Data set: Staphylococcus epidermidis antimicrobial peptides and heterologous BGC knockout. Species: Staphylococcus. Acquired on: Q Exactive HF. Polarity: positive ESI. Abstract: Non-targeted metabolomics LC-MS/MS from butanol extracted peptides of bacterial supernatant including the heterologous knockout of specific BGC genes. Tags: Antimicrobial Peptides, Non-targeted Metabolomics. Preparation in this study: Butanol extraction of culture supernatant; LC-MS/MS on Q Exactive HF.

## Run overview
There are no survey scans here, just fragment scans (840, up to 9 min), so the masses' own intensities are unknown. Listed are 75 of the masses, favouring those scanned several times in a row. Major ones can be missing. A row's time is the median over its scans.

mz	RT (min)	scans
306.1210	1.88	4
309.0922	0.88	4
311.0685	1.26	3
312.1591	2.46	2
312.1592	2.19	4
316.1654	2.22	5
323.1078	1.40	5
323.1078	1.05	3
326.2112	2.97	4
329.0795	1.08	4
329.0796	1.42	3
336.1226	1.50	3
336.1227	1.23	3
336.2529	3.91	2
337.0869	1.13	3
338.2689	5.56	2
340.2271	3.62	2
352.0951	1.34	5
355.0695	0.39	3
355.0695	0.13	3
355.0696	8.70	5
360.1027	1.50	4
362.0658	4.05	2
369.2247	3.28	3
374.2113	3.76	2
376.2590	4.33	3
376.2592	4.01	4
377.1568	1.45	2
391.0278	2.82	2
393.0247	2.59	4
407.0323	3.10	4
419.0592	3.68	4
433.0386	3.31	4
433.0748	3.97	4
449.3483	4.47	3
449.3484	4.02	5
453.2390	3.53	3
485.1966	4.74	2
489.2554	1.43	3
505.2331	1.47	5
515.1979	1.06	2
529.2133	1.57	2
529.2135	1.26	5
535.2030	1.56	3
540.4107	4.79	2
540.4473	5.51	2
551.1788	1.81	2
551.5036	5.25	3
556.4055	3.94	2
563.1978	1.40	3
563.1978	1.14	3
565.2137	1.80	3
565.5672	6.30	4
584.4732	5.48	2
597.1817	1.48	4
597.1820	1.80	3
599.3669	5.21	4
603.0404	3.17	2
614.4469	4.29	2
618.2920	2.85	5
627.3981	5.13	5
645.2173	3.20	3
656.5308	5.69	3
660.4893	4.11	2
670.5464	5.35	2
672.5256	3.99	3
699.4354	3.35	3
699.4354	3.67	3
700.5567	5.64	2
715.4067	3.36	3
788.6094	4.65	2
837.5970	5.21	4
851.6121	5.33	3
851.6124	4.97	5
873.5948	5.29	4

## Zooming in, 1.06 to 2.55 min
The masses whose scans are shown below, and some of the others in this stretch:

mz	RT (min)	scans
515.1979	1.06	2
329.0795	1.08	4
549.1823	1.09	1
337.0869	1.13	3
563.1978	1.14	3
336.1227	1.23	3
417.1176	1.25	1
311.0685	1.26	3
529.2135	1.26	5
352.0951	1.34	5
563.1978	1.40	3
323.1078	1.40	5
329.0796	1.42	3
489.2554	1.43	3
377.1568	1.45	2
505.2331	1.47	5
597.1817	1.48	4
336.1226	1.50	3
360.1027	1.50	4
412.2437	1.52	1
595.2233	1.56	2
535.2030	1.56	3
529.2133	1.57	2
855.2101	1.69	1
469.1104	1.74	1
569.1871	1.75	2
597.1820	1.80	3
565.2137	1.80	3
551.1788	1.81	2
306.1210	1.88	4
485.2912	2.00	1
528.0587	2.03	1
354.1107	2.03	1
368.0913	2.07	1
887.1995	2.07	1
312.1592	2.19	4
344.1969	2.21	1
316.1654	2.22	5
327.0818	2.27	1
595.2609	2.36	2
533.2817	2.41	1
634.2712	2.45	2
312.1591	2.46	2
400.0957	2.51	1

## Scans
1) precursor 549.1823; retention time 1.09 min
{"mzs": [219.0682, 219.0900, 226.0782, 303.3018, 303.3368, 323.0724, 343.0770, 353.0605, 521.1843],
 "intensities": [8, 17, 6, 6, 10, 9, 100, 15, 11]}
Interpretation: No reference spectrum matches. Formula candidates: C20H35N2NaO12P+, score 0.09.

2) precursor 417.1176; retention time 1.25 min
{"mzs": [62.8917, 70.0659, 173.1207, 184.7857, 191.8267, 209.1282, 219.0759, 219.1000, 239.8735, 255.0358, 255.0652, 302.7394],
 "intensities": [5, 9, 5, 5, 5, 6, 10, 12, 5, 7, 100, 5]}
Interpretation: [M+H]+ of C21H20O9; a weak lead is Daidzin, O=c1c(-c2ccc(O)cc2)coc2cc(OC3OC(CO)C(O)C(O)C3O)ccc12 or something close to it. Estimated probability 0.63.
Peak assignments: m/z 255.0652 C15H11O4+ (C6H10O5 lost)
Chance of each structure for C21H20O9 [M+H]+: Daidzin, O=c1c(-c2ccc(O)cc2)coc2cc(OC3OC(CO)C(O)C(O)C3O)ccc12 (0.34) | other (0.66)

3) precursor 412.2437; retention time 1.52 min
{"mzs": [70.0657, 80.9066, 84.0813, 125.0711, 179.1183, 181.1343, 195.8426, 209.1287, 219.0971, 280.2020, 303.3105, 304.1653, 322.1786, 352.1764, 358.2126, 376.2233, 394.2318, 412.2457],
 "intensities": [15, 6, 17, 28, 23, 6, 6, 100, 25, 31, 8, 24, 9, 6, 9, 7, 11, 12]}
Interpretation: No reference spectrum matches. Formula candidates: C20H34N3O6+, score 0.85. The first would be C20H33N3O6 as [M+H]+. If C20H34N3O6+: assigned ions: 376.2233 C20H30N3O4+, 358.2126 C20H28N3O3+, 352.1764 C18H26NO6+, 280.2020 C15H26N3O2+, 209.1287 C11H17N2O2+, 181.1343 C10H17N2O+, 179.1183 C10H15N2O+, 125.0711 C6H9N2O+, 84.0813 C5H10N+, 70.0657 C4H8N+. Precursor loses C5H8O4 to 280.2020.

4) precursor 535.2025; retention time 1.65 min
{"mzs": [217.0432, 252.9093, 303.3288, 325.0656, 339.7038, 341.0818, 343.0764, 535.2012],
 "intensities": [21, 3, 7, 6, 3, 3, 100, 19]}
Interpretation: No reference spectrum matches. Formula candidates: C31H32N2NaO3S+, score 0.11.

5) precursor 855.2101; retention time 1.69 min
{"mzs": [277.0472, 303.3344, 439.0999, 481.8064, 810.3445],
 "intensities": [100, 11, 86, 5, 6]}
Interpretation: Ion formula probably C42H40NaO18+. Estimated probability 0.80.
Peak assignments: m/z 277.0472 C15H10NaO4+ | m/z 439.0999 C21H20NaO9+

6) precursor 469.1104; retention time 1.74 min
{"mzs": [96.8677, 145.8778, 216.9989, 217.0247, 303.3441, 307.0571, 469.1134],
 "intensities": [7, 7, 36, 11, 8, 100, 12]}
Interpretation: Ion formula probably C22H22NaO10+.

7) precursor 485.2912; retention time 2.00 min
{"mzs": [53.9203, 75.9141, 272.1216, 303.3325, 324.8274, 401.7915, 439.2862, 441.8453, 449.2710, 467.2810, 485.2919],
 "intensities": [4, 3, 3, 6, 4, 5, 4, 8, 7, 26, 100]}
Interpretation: Ion formula probably C30H37N4O2+. Estimated probability 0.73.
Peak assignments: m/z 439.2862 C29H35N4+ (CH2O2 lost) | m/z 449.2710 C30H33N4+ (2 H2O lost) | m/z 467.2810 C30H35N4O+ (H2O lost) | m/z 485.2919 C30H37N4O2+ precursor
Chance of each structure for C30H36N4O2 [M+H]+: C=CC=CC=C(C)C(O)(C1=CC=CCN1)c1cc(-c2c(C)noc2C)cc2[nH]c(CCCCC)nc12 (0.11) | CCCc1cc2[nH]c1=CC=c1[nH]c(cc1CCO)=c1cc(CCO)c([nH]1)=CC=c1[nH]c=2cc1CCC (0.04) | other (0.85)

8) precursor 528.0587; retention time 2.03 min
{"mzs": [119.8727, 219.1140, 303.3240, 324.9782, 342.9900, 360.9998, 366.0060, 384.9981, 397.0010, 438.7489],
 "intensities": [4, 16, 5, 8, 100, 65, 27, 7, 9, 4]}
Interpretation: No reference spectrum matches. Formula candidates: C24H23BrN3O4S+, score 0.08. Precursor loses C6H10O5 to 366.0060.

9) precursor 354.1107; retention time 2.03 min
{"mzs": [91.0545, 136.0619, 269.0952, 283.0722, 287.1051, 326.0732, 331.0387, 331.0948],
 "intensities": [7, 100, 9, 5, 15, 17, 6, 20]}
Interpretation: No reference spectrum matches. No formula scored well. Low-mass fragments fit 136.0619 C5H6N5+, 91.0545 C7H7+.

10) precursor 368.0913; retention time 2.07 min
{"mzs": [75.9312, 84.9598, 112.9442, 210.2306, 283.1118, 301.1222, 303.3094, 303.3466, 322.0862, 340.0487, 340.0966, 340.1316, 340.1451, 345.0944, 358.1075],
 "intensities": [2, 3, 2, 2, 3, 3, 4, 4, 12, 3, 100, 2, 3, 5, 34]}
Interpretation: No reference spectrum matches. No formula scored well. Precursor loses CO to 340.0966, CH2O2 to 322.0862.

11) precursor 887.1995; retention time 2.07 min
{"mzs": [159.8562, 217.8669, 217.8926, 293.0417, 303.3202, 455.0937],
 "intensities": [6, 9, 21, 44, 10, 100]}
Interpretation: Ion formula probably C42H40NaO20+. Estimated probability 0.64.

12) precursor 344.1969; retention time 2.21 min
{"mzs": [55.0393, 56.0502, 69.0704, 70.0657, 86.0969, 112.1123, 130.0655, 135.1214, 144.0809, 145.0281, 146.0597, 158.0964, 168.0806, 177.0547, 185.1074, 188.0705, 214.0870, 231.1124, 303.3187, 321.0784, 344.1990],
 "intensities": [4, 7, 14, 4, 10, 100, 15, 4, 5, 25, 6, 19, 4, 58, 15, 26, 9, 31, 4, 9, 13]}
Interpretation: C19H26N3O3+; most likely C19H25N3O3 as [M+H]+. No structure assigned. Estimated probability 0.88.
Peak assignments: m/z 56.0502 C3H6N+ | m/z 69.0704 C5H9+ | m/z 70.0657 C4H8N+ | m/z 86.0969 C5H12N+ | m/z 112.1123 C7H14N+ | m/z 130.0655 C9H8N+ | m/z 144.0809 C10H10N+ | m/z 145.0281 C9H5O2+ (C10H21N3O lost) | m/z 146.0597 C9H8NO+ (C10H18N2O2 lost) | m/z 158.0964 C11H12N+ (C8H14N2O3 lost) | m/z 168.0806 C12H10N+ (C7H16N2O3 lost) | m/z 177.0547 C10H9O3+ (C9H17N3 lost) | m/z 185.1074 C12H13N2+ (C7H13NO3 lost) | m/z 188.0705 C11H10NO2+ (C8H16N2O lost) | m/z 214.0870 C13H12NO2+ (C6H14N2O lost) | m/z 344.1990 C19H26N3O3+ precursor

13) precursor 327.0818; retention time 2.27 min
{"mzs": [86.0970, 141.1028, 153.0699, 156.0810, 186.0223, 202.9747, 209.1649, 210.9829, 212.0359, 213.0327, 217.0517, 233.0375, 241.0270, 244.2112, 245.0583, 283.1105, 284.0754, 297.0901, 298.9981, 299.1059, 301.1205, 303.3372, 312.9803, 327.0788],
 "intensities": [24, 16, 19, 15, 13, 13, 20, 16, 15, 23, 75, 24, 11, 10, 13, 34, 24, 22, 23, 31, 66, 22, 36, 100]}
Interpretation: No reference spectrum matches. No formula scored well. Low-mass fragments fit 156.0810 C11H10N+, 141.1028 C7H13N2O+, 86.0970 C5H12N+.

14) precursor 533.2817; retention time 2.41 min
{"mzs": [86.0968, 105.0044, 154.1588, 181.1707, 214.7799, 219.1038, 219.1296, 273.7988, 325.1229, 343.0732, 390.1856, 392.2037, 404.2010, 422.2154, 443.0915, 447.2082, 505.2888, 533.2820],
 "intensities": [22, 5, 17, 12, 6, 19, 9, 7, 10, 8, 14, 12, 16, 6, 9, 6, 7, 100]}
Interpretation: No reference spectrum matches. No formula scored well. Precursor loses CO to 505.2888. Low-mass fragments fit 86.0968 C5H12N+.

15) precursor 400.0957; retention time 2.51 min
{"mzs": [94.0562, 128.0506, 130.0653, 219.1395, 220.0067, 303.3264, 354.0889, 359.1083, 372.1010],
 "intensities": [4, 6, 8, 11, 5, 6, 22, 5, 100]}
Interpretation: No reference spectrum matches. No formula scored well. Precursor loses CO to 372.1010. Low-mass fragments fit 130.0653 C9H8N+.

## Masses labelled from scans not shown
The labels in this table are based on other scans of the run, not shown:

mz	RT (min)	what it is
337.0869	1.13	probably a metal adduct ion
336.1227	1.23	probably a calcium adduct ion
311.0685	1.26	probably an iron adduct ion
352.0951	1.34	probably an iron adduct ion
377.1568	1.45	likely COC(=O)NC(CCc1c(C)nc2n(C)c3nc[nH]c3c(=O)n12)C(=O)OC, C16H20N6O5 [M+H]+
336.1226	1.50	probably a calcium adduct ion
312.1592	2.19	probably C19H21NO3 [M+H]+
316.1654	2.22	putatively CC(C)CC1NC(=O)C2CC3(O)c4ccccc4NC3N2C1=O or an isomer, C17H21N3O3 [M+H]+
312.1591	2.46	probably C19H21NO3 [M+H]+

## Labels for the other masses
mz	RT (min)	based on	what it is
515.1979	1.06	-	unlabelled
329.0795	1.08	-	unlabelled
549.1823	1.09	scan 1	unlabelled
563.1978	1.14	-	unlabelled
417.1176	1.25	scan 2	tentatively Daidzin or an isomer, C21H20O9 [M+H]+
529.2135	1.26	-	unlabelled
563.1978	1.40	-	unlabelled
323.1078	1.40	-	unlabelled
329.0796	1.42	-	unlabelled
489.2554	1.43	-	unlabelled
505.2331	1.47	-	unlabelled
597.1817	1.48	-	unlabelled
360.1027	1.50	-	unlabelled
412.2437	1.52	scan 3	unlabelled
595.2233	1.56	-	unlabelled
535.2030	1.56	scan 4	unlabelled
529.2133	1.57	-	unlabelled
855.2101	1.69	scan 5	tentatively C42H40NaO18+
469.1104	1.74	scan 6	tentatively C22H22NaO10+
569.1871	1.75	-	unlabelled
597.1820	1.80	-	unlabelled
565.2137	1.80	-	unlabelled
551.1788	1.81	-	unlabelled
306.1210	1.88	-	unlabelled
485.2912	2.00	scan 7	tentatively C30H37N4O2+
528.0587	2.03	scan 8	unlabelled
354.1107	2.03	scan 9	unlabelled
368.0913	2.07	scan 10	unlabelled
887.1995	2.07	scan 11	tentatively C42H40NaO20+
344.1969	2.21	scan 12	probably C19H25N3O3 [M+H]+
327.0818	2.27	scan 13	unlabelled
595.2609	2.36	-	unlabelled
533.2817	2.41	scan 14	unlabelled
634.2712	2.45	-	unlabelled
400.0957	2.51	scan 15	unlabelled